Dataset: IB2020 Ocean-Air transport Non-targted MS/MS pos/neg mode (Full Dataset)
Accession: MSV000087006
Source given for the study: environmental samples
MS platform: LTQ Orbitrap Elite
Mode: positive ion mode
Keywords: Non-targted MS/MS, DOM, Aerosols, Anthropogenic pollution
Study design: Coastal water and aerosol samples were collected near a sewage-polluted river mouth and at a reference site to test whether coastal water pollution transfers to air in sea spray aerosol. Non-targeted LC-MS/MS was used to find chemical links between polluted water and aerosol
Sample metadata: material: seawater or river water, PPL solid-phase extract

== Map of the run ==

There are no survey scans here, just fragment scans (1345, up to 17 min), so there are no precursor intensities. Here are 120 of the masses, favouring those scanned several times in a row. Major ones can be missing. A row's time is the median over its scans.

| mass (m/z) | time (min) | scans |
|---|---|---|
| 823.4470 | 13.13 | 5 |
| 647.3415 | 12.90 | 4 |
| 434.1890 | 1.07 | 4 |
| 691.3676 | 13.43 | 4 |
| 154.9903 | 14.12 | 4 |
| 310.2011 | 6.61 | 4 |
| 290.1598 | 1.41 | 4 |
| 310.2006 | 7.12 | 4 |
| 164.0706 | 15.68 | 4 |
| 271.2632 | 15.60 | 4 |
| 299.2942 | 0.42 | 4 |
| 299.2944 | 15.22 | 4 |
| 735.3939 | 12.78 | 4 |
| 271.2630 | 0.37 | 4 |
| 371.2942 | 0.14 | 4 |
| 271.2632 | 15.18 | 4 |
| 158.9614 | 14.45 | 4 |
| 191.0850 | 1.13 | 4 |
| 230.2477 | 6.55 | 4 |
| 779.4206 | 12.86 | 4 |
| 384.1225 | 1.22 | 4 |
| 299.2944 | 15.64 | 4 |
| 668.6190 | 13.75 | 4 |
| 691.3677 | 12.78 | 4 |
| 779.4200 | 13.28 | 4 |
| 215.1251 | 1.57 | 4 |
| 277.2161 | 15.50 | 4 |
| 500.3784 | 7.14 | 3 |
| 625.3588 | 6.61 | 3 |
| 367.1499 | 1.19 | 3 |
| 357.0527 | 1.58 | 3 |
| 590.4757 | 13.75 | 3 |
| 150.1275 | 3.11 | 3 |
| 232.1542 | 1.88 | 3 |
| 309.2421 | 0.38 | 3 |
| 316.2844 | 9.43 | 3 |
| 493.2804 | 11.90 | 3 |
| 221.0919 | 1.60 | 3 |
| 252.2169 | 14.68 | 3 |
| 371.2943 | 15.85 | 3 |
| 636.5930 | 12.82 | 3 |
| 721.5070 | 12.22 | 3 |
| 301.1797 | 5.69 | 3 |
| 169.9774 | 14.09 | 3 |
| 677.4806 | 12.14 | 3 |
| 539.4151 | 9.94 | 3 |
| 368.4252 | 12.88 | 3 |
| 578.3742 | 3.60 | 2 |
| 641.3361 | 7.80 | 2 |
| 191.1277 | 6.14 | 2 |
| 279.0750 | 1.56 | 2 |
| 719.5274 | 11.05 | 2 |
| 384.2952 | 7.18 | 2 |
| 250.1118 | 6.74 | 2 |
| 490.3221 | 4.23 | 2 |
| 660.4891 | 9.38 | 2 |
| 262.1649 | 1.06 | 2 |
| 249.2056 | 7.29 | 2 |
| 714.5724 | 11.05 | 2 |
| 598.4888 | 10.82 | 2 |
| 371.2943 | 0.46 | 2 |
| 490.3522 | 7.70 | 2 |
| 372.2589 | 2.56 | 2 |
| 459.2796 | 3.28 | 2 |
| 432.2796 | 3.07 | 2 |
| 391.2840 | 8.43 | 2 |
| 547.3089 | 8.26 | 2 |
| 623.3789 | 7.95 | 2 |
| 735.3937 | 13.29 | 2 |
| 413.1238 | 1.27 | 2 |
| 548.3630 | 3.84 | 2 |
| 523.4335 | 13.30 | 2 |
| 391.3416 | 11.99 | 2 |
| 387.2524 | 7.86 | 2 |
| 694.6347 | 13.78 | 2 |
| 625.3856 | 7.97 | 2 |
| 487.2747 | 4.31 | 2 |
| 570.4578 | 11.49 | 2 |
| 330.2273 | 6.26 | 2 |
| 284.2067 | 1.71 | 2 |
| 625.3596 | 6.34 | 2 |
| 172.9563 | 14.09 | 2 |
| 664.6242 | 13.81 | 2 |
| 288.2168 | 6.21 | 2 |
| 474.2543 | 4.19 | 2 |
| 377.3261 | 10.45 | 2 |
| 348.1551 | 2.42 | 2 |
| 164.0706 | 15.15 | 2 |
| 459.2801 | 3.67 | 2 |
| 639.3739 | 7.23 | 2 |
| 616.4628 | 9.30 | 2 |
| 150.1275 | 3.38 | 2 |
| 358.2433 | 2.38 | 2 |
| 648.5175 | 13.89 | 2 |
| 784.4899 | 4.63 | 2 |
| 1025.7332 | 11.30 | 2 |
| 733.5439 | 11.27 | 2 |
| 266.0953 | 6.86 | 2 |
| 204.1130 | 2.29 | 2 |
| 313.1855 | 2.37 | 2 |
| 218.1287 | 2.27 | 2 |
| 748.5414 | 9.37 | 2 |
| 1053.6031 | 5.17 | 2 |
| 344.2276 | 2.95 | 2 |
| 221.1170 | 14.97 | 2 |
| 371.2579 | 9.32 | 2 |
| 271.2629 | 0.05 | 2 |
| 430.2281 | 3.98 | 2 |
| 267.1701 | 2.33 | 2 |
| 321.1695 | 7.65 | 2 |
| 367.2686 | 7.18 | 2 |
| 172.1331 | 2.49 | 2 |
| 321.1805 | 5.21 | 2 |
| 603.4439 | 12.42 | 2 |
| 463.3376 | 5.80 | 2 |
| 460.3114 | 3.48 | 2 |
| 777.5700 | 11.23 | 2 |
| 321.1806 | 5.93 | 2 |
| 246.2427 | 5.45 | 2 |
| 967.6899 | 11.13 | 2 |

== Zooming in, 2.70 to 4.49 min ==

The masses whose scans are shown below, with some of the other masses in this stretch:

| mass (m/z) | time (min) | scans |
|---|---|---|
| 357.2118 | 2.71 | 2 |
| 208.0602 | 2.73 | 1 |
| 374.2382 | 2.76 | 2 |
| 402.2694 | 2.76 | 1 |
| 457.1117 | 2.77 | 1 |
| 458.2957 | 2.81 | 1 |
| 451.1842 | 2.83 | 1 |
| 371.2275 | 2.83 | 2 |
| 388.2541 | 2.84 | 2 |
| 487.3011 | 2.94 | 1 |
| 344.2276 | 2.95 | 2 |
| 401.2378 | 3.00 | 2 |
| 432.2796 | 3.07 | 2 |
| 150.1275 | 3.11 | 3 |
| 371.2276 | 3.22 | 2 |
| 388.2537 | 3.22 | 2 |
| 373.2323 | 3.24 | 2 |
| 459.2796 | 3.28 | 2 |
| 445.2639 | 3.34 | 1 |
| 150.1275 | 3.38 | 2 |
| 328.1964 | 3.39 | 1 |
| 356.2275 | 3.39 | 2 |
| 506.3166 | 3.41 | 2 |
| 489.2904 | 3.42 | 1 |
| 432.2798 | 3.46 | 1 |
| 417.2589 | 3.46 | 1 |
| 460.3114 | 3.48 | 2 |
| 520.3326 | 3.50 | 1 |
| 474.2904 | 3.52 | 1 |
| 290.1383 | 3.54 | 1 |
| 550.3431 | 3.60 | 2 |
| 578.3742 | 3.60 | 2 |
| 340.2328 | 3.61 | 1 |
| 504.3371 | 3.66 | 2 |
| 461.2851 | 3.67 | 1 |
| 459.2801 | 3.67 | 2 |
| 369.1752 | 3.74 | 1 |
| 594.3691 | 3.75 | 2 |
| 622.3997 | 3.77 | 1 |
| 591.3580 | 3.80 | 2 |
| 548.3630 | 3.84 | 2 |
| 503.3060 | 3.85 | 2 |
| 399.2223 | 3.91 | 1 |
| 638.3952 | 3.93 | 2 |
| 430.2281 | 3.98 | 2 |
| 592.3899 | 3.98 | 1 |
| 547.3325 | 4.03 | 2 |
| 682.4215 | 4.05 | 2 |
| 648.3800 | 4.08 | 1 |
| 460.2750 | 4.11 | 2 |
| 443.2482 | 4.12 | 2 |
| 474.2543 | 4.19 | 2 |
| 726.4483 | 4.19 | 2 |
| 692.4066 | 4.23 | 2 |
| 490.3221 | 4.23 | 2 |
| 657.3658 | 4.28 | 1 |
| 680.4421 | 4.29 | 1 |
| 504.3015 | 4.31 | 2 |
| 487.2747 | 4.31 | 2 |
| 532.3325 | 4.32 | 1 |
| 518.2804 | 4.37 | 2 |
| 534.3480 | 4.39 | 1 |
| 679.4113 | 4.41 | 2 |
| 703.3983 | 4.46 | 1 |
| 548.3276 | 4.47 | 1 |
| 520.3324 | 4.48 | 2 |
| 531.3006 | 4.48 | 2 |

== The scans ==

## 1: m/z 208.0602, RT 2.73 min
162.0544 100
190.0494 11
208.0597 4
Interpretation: Likely formula C10H9NO4 ([M+H]+, ion C10H10NO4+).
Annotated peaks:
- 162.0544 C9H8NO2+
- 190.0494 C10H8NO3+
- 208.0597 C10H10NO4+ precursor
Candidates for C10H9NO4 [M+H]+, with the chance of each:
- 0.14 6,8-dihydroxy-3,4-dihydroisoquinoline-3-carboxylic acid, O=C(O)C1Cc2cc(O)cc(O)c2C=N1
- 0.08 JS-1, O=C(O)C1Cc2cc(O)c(O)cc2C=N1
- 0.06 2-methyl-5,6-dioxo-1,3-dihydroindole-2-carboxylic acid, CC1(C(=O)O)CC2=CC(=O)C(=O)C=C2N1
- 0.72 something else

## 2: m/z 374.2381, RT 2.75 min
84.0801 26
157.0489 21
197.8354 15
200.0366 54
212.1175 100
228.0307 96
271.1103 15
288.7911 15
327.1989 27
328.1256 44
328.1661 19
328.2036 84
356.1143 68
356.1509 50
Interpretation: Ion formula C15H36NO9+; adduct and structure open. A better scan would help confirm this.

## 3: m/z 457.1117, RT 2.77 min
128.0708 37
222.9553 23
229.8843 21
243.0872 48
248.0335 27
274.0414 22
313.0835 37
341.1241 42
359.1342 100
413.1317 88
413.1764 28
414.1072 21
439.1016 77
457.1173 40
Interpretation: [M+H]+ of C17H21N4O9P; probably flavin mononucleotide, Cc1cc2nc3c(O)nc(=O)nc-3n(CC(O)C(O)C(O)COP(=O)(O)O)c2cc1C or a near isomer. Class: Pteridines and derivatives.
Annotated peaks:
- 128.0708 C6H10NO2+
- 274.0414 C5H13N3O8P+
- 341.1241 C15H22N2O5P+
- 359.1342 C17H19N4O5+
Candidates for C17H21N4O9P [M+H]+, with the chance of each:
- 0.45 flavin mononucleotide, Cc1cc2nc3c(O)nc(=O)nc-3n(CC(O)C(O)C(O)COP(=O)(O)O)c2cc1C
- 0.07 Cc1ccc2c(nc3c(=O)[nH]c(=O)nc-3n2CC(O)C(O)C(O)COP(=O)(O)O)c1C
- 0.04 Cc1cc2nc3c(=O)[nH]c(=O)nc-3n(CC(O)C(OP(=O)(O)O)C(O)CO)c2cc1C
- 0.04 Cc1cc2nc3c(=O)[nH]c(=O)nc-3n(CC(O)C(O)C(CO)OP(=O)(O)O)c2cc1C
- 0.40 something else

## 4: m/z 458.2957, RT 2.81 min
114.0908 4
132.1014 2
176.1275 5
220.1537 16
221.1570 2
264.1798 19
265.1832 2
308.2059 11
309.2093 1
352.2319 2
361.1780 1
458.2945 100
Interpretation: Likely formula C20H43NO10 ([M+H]+, ion C20H44NO10+).
Annotated peaks:
- 114.0908 C6H12NO+
- 132.1014 C6H14NO2+
- 176.1275 C8H18NO3+
- 220.1537 C10H22NO4+
- 264.1798 C12H26NO5+
- 308.2059 C14H30NO6+
- 352.2319 C16H34NO7+
- 458.2945 C20H44NO10+ precursor
Candidates for C20H43NO10 [M+H]+, with the chance of each:
- 0.26 OCCOCCOCCOCCNCCOCCOCCOCCOCCOCCO
- 0.03 OCCOCCOCCOCCN(CCOCCOCCO)CCOCCOCCO (in silico)
- 0.03 OCCOCCOCCOCCN(CCOCCO)CCOCCOCCOCCO (in silico)
- 0.68 something else

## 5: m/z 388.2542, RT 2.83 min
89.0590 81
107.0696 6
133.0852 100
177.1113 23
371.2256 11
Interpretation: Likely Octaethylene glycol, OCCOCCOCCOCCOCCOCCOCCOCCO (C16H34O9, [M+NH4]+).
Annotated peaks:
- 89.0590 C4H9O2+ (*CCOCCO)
- 107.0696 C4H11O3+ (*OCCOCCO)
- 133.0852 C6H13O3+ (*CCOCCOCCO)
- 177.1113 C8H17O4+ (*CCOCCOCCOCCO)
- 371.2256 C16H35O9+
Candidates for C16H34O9 [M+NH4]+, with the chance of each:
- 0.89 Octaethylene glycol, OCCOCCOCCOCCOCCOCCOCCOCCO
- 0.11 something else

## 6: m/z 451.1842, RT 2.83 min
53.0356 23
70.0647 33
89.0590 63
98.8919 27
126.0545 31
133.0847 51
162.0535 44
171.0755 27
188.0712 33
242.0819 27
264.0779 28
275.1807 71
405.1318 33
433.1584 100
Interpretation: Fragments with one fitting formula: 171.0755 C7H11N2O3+, 126.0545 C6H8NO2+, 89.0590 C4H9O2+, 70.0647 C4H8N+. Often a marker: 89.0590 (polyethylene glycol unit), 70.0647 (proline immonium); isomers are possible. Formula: undetermined. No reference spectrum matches.

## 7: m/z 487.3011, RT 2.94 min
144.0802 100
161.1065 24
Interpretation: Fragments with one fitting formula: 161.1065 C10H13N2+, 144.0802 C10H10N+. Formula: undetermined. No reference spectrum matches.

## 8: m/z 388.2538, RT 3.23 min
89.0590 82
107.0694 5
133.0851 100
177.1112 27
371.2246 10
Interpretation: Likely Octaethylene glycol, OCCOCCOCCOCCOCCOCCOCCOCCO (C16H34O9, [M+NH4]+). Class: Organooxygen compounds.
Annotated peaks:
- 89.0590 C4H9O2+ (*CCOCCO)
- 107.0694 C4H11O3+ (*OCCOCCO)
- 133.0851 C6H13O3+ (*CCOCCOCCO)
- 177.1112 C8H17O4+ (*CCOCCOCCOCCO)
Candidates for C16H34O9 [M+NH4]+, with the chance of each:
- 0.89 Octaethylene glycol, OCCOCCOCCOCCOCCOCCOCCOCCO
- 0.11 something else

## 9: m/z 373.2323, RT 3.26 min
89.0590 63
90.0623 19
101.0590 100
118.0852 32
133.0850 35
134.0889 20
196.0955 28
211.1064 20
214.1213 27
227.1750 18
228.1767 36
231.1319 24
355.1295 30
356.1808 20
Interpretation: Best ion formula, uncertain: C18H33N2O6+. A better scan would help confirm this.
Annotated peaks:
- 89.0590 C4H9O2+
- 101.0590 C5H9O2+
- 118.0852 C5H12NO2+
- 133.0850 C6H13O3+
- 196.0955 C10H14NO3+
- 211.1064 C10H15N2O3+
- 227.1750 C12H23N2O2+
- 231.1319 C10H19N2O4+

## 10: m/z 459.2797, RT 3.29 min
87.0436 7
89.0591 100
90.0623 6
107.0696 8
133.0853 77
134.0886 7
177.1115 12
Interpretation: Likely decaethylene glycol, OCCOCCOCCOCCOCCOCCOCCOCCOCCOCCO (C20H42O11, [M+H]+).
Annotated peaks:
- 87.0436 C4H7O2+
- 89.0591 C4H9O2+ (*CCOCCO)
- 107.0696 C4H11O3+ (*OCCOCCO)
- 133.0853 C6H13O3+ (*CCOCCOCCO)
- 177.1115 C8H17O4+ (*CCOCCOCCOCCO)
Candidates for C20H42O11 [M+H]+, with the chance of each:
- 0.72 decaethylene glycol, OCCOCCOCCOCCOCCOCCOCCOCCOCCOCCO
- 0.28 something else

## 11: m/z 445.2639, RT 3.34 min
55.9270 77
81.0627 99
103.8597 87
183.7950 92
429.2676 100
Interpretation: Ion formula C19H41O11+; adduct and structure open. A better scan would help confirm this.

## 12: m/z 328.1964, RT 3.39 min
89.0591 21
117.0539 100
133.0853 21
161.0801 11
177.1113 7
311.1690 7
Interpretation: Likely COC(=O)COCCOCCOCCOCCOCCO (C13H26O8, [M+NH4]+). Class: Carboxylic acids and derivatives.
Annotated peaks:
- 89.0591 C4H9O2+ (*CCOCCO)
- 117.0539 C5H9O3+
- 133.0853 C6H13O3+ (*CCOCCOCCO)
- 161.0801 C7H13O4+
- 177.1113 C8H17O4+ (*CCOCCOCCOCCO)
- 311.1690 C13H27O8+
Candidates for C13H26O8 [M+NH4]+, with the chance of each:
- 0.73 COC(=O)COCCOCCOCCOCCOCCO
- 0.27 something else

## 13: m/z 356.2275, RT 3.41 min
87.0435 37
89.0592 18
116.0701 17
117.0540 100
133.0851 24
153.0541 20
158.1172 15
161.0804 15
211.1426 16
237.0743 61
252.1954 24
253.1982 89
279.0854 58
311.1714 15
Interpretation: Likely formula C15H30O8 ([M+NH4]+, ion C15H34NO8+). A better scan would help confirm this.
Annotated peaks:
- 87.0435 C4H7O2+
- 89.0592 C4H9O2+
- 117.0540 C5H9O3+
- 133.0851 C6H13O3+
- 153.0541 C8H9O3+
- 158.1172 C8H16NO2+
- 161.0804 C7H13O4+

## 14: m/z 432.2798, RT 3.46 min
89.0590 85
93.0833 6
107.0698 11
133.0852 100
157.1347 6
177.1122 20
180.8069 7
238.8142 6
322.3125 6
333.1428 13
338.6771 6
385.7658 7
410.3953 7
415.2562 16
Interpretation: Likely Nonaethylene glycol, OCCOCCOCCOCCOCCOCCOCCOCCOCCO (C18H38O10, [M+NH4]+). Class: Organooxygen compounds. A better scan would help confirm this.
Annotated peaks:
- 89.0590 C4H9O2+ (*CCOCCO)
- 107.0698 C4H11O3+ (*OCCOCCO)
- 133.0852 C6H13O3+ (*CCOCCOCCO)
- 177.1122 C8H17O4+ (*CCOCCOCCOCCO)
Candidates for C18H38O10 [M+NH4]+, with the chance of each:
- 0.72 Nonaethylene glycol, OCCOCCOCCOCCOCCOCCOCCOCCOCCO
- 0.28 something else

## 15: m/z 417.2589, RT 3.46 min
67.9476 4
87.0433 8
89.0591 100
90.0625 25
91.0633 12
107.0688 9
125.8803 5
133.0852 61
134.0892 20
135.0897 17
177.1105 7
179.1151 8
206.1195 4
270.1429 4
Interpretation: Likely Nonaethylene glycol, OCCOCCOCCOCCOCCOCCOCCOCCOCCO (C18H38O10, [M+H]+). What was isolated is the M+2 isotope of that ion.

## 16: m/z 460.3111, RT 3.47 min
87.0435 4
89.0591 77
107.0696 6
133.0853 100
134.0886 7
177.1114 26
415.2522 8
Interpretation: Tentatively PEG-10EO, CCOCCOCCOCCOCCOCCOCCOCCOCCOCCO (C20H42O10, [M+NH4]+). Class: Organooxygen compounds.
Annotated peaks:
- 87.0435 C4H7O2+
- 89.0591 C4H9O2+
- 107.0696 C4H11O3+
- 133.0853 C6H13O3+
- 177.1114 C8H17O4+
- 415.2522 C18H39O10+
Candidates for C20H42O10 [M+NH4]+, with the chance of each:
- 0.55 PEG-10EO, CCOCCOCCOCCOCCOCCOCCOCCOCCOCCO
- 0.45 something else

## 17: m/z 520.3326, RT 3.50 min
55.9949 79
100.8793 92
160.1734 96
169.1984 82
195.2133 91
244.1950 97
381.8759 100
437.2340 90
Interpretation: Best ion formula, uncertain: C22H50NO12+. A better scan would help confirm this.

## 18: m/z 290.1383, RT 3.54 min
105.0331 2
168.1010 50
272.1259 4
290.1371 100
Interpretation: Tentatively Benzoylecgonine, CN1C2CCC1C(C(=O)O)C(OC(=O)c1ccccc1)C2 or a related isomer (C16H19NO4, [M+H]+). Class: Benzene and substituted derivatives. A better scan would help confirm this.
Annotated peaks:
- 105.0331 C7H5O+
- 168.1010 C9H14NO2+
- 272.1259 C16H18NO3+
- 290.1371 C16H20NO4+ precursor
Candidates for C16H19NO4 [M+H]+, with the chance of each:
- 0.48 Benzoylecgonine, CN1C2CCC1C(C(=O)O)C(OC(=O)c1ccccc1)C2
- 0.18 Norcocaine, COC(=O)C1C2CCC(CC1OC(=O)c1ccccc1)N2
- 0.34 something else

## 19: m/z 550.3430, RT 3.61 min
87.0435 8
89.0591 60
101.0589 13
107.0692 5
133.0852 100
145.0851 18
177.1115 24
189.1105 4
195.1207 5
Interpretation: Tentatively OCCOCCOCCOCC(COCCOCCO)(COCCOCCO)COCCOCCO or a related isomer (C23H48O13, [M+NH4]+).
Annotated peaks:
- 87.0435 C4H7O2+
- 89.0591 C4H9O2+
- 101.0589 C5H9O2+
- 107.0692 C4H11O3+
- 133.0852 C6H13O3+
- 145.0851 C7H13O3+
- 177.1115 C8H17O4+
- 189.1105 C9H17O4+

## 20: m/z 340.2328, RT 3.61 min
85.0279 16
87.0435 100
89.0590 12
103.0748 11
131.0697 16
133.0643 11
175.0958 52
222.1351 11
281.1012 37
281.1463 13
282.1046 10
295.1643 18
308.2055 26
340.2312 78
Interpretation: Best ion formula, uncertain: C15H34NO7+. A better scan would help confirm this.
Annotated peaks:
- 85.0279 C4H5O2+
- 87.0435 C4H7O2+
- 89.0590 C4H9O2+
- 103.0748 C5H11O2+
- 131.0697 C6H11O3+
- 133.0643 C9H9O+
- 175.0958 C8H15O4+
- 308.2055 C14H30NO6+
- 340.2312 C15H34NO7+ precursor

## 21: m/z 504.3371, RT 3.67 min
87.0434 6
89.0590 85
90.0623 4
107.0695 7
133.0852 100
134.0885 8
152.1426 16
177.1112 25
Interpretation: Tentatively CCOCCOCCOCCOCCOCCOCCOCCOCCOCCOCCO (C22H46O11, [M+NH4]+). Class: Organooxygen compounds.
Annotated peaks:
- 87.0434 C4H7O2+
- 89.0590 C4H9O2+
- 107.0695 C4H11O3+
- 133.0852 C6H13O3+
- 152.1426 C10H18N+
- 177.1112 C8H17O4+
Candidates for C22H46O11 [M+NH4]+, with the chance of each:
- 0.63 CCOCCOCCOCCOCCOCCOCCOCCOCCOCCOCCO
- 0.03 OCCOCCOCCOCCOCCCCOCCOCCOCCOCCOCCO
- 0.34 something else

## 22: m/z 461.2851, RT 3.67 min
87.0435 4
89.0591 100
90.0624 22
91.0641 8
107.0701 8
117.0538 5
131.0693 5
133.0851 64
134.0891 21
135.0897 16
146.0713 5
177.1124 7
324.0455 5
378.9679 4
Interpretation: Fragments with one fitting formula: 133.0851 C6H13O3+, 107.0701 C4H11O3+, 89.0591 C4H9O2+. Often a marker: 133.0851 (polyethylene glycol unit), 89.0591 (polyethylene glycol unit); isomers are possible. Ranked ion formulas (unconfirmed): C22H41N2O8+ 0.13. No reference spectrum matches.

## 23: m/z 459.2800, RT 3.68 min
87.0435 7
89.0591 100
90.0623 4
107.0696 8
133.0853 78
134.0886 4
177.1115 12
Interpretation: Likely decaethylene glycol, OCCOCCOCCOCCOCCOCCOCCOCCOCCOCCO (C20H42O11, [M+H]+). Class: Organooxygen compounds.
Annotated peaks:
- 87.0435 C4H7O2+
- 89.0591 C4H9O2+ (*CCOCCO)
- 107.0696 C4H11O3+ (*OCCOCCO)
- 133.0853 C6H13O3+ (*CCOCCOCCO)
- 177.1115 C8H17O4+ (*CCOCCOCCOCCO)
Candidates for C20H42O11 [M+H]+, with the chance of each:
- 0.72 decaethylene glycol, OCCOCCOCCOCCOCCOCCOCCOCCOCCOCCO
- 0.28 something else

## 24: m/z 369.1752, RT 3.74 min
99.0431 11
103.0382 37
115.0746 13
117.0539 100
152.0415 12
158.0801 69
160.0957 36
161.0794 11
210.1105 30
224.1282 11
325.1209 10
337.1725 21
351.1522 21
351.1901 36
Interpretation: Best ion formula, uncertain: C15H29O10+. A better scan would help confirm this.

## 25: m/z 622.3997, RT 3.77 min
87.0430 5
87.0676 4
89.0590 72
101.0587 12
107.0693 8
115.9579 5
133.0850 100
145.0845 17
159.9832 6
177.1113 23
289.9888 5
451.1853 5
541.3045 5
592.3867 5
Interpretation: Likely formula C27H56O14 ([M+NH4]+, ion C27H60NO14+). Class: Organooxygen compounds.
Annotated peaks:
- 87.0430 C4H7O2+
- 89.0590 C4H9O2+
- 101.0587 C5H9O2+
- 107.0693 C4H11O3+
- 133.0850 C6H13O3+
- 145.0845 C7H13O3+
- 177.1113 C8H17O4+
Candidates for C27H56O14 [M+NH4]+, with the chance of each:
- 0.24 COCCOCCOCCOCCOCCOCCOCCOCCOCCOCCOCCOCCOCCO
- 0.04 OCCOCCOCCOCCOCCOCCOCCCOCCOCCOCCOCCOCCOCCO (in silico)
- 0.03 CC(COCCOCCOCCOCCOCCOCCO)OCCOCCOCCOCCOCCOCCO (in silico)
- 0.03 CC(O)COCCOCCOCCOCCOCCOCCOCCOCCOCCOCCOCCOCCO (in silico)
- 0.66 something else

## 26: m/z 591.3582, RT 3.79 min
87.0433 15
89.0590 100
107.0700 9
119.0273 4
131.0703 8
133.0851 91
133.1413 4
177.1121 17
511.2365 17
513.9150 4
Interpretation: Likely HO-PEG13-OH, OCCOCCOCCOCCOCCOCCOCCOCCOCCOCCOCCOCCOCCO (C26H54O14, [M+H]+). Class: Organooxygen compounds.
Annotated peaks:
- 87.0433 C4H7O2+
- 89.0590 C4H9O2+ (*CCOCCO)
- 107.0700 C4H11O3+ (*OCCOCCO)
- 131.0703 C6H11O3+
- 133.0851 C6H13O3+ (*CCOCCOCCO)
- 177.1121 C8H17O4+ (*CCOCCOCCOCCO)
Candidates for C26H54O14 [M+H]+, with the chance of each:
- 0.78 HO-PEG13-OH, OCCOCCOCCOCCOCCOCCOCCOCCOCCOCCOCCOCCOCCO
- 0.22 something else

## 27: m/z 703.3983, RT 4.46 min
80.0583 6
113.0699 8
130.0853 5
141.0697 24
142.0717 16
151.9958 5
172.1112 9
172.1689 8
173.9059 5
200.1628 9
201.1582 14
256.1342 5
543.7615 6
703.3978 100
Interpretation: Fragments with one fitting formula: 172.1689 C10H22NO+, 172.1112 C12H14N+, 130.0853 C6H12NO2+. Formula: undetermined. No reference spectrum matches.

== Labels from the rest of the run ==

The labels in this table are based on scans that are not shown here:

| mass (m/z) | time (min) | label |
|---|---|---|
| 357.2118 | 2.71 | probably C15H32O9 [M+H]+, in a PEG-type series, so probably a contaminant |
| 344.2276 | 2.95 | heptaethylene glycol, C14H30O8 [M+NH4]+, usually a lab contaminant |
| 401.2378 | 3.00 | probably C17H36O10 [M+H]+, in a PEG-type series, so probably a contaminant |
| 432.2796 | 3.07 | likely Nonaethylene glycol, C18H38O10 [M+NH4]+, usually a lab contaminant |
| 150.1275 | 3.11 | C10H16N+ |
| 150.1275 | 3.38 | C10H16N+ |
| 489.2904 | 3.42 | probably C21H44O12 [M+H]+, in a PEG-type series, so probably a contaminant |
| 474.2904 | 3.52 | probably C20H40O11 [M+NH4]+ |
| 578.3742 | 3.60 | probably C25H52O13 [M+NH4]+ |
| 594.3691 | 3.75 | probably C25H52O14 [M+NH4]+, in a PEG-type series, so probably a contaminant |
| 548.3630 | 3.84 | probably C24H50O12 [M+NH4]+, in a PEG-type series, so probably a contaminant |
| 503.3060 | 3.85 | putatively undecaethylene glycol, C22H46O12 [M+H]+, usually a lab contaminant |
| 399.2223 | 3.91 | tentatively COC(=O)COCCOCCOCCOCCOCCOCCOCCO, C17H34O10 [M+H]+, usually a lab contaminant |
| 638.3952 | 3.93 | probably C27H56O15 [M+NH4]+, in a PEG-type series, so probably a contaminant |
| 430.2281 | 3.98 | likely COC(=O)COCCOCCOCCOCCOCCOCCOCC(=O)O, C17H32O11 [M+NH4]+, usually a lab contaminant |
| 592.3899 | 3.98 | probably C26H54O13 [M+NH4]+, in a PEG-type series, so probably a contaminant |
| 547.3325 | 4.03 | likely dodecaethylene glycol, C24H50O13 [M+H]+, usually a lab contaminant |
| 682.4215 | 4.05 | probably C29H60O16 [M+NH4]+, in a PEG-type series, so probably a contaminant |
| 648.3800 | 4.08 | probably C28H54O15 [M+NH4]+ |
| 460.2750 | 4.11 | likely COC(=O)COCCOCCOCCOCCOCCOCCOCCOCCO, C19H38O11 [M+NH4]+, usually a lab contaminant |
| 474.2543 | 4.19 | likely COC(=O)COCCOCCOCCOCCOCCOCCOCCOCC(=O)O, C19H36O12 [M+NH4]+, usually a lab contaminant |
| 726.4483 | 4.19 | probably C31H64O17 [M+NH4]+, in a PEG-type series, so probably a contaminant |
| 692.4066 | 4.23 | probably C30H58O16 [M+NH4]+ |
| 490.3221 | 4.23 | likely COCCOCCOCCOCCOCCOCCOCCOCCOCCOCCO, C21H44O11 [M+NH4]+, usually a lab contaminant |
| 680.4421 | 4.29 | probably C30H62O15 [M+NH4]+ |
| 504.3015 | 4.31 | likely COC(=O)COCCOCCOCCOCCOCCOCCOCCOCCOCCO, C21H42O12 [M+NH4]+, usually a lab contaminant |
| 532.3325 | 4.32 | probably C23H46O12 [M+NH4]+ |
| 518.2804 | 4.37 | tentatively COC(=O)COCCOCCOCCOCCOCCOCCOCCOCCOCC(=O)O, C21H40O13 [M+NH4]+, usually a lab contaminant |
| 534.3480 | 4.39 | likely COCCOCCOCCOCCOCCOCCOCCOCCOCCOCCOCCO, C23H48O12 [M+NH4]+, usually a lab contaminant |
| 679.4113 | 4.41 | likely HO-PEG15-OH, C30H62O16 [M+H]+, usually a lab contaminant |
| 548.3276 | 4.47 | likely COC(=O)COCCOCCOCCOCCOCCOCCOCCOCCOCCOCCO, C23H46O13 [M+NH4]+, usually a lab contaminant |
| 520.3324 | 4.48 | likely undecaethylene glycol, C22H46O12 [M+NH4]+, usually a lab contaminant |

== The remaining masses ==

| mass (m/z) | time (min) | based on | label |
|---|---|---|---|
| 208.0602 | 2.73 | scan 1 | probably C10H9NO4 [M+H]+ |
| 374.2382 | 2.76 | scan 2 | probably C15H36NO9+ |
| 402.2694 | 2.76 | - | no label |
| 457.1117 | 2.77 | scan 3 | likely flavin mononucleotide or an isomer, C17H21N4O9P [M+H]+ |
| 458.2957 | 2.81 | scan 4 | probably C20H43NO10 [M+H]+ |
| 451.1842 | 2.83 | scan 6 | no label |
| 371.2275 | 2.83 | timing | probably [M+H]+ of the molecule that gives 388.2541 (likely Octaethylene glycol), usually a lab contaminant |
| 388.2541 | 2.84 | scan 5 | likely Octaethylene glycol, C16H34O9 [M+NH4]+, usually a lab contaminant |
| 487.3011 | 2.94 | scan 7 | no label |
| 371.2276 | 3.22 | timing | probably [M+H]+ of the molecule that gives 388.2537 (likely Octaethylene glycol), usually a lab contaminant |
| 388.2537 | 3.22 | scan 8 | likely Octaethylene glycol, C16H34O9 [M+NH4]+, usually a lab contaminant |
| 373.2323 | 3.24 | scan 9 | tentatively C18H33N2O6+ |
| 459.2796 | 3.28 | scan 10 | likely decaethylene glycol, C20H42O11 [M+H]+, usually a lab contaminant |
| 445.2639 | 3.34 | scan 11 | probably C19H41O11+, in a PEG-type series, so probably a contaminant |
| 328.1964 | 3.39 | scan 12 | likely COC(=O)COCCOCCOCCOCCOCCO, C13H26O8 [M+NH4]+, usually a lab contaminant |
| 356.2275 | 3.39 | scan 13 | probably C15H30O8 [M+NH4]+ |
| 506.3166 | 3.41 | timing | probably [M+NH4]+ of the molecule that gives 489.2904 (C21H44O12), in a PEG-type series, so probably a contaminant |
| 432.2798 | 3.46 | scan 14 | likely Nonaethylene glycol, C18H38O10 [M+NH4]+, usually a lab contaminant |
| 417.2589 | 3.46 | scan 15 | perhaps an isotope peak of C18H39O10+ |
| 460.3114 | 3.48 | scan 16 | tentatively PEG-10EO, C20H42O10 [M+NH4]+, usually a lab contaminant |
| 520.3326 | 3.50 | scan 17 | tentatively C22H50NO12+ |
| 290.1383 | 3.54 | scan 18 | tentatively Benzoylecgonine or an isomer, C16H19NO4 [M+H]+ |
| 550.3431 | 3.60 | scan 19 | tentatively OCCOCCOCCOCC(COCCOCCO)(COCCOCCO)COCCOCCO or an isomer, C23H48O13 [M+NH4]+, usually a lab contaminant |
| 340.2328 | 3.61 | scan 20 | tentatively C15H34NO7+ |
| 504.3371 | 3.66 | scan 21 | tentatively CCOCCOCCOCCOCCOCCOCCOCCOCCOCCOCCO, C22H46O11 [M+NH4]+, usually a lab contaminant |
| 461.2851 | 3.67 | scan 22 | no label |
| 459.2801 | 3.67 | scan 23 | likely decaethylene glycol, C20H42O11 [M+H]+, usually a lab contaminant |
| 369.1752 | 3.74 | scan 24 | tentatively C15H29O10+ |
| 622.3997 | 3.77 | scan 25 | probably C27H56O14 [M+NH4]+ |
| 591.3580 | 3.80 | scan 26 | likely HO-PEG13-OH, C26H54O14 [M+H]+, usually a lab contaminant |
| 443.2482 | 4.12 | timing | probably [M+H]+ of the molecule that gives 460.2750 (likely COC(=O)COCCOCCOCCOCCOCCOCCOCCOCCO), usually a lab contaminant |
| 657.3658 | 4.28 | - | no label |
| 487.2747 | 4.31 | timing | probably [M+H]+ of the molecule that gives 504.3015 (likely COC(=O)COCCOCCOCCOCCOCCOCCOCCOCCOCCO), usually a lab contaminant |
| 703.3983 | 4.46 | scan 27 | no label |
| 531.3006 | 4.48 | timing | probably [M+H]+ of the molecule that gives 548.3276 (likely COC(=O)COCCOCCOCCOCCOCCOCCOCCOCCOCCOCCO), usually a lab contaminant |

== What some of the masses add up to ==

- At 2.84 min, 2 masses probably come from one molecule, likely Octaethylene glycol (C16H34O9), usually a lab contaminant: 388.2541 [M+NH4]+ and 371.2275 [M+H]+.
- At 3.22 min, 2 masses probably come from one molecule, likely Octaethylene glycol (C16H34O9), usually a lab contaminant: 388.2537 [M+NH4]+ and 371.2276 [M+H]+.
- At 3.42 min, 2 masses probably come from one molecule, C21H44O12, in a PEG-type series, so probably a contaminant: 489.2904 [M+H]+ and 506.3166 [M+NH4]+.
- At 4.11 min, 2 masses probably come from one molecule, likely COC(=O)COCCOCCOCCOCCOCCOCCOCCOCCO (C19H38O11), usually a lab contaminant: 460.2750 [M+NH4]+ and 443.2482 [M+H]+.
- At 4.31 min, 2 masses probably come from one molecule, likely COC(=O)COCCOCCOCCOCCOCCOCCOCCOCCOCCO (C21H42O12), usually a lab contaminant: 504.3015 [M+NH4]+ and 487.2747 [M+H]+.
- At 4.47 min, 2 masses probably come from one molecule, likely COC(=O)COCCOCCOCCOCCOCCOCCOCCOCCOCCOCCO (C23H46O13), usually a lab contaminant: 548.3276 [M+NH4]+ and 531.3006 [M+H]+.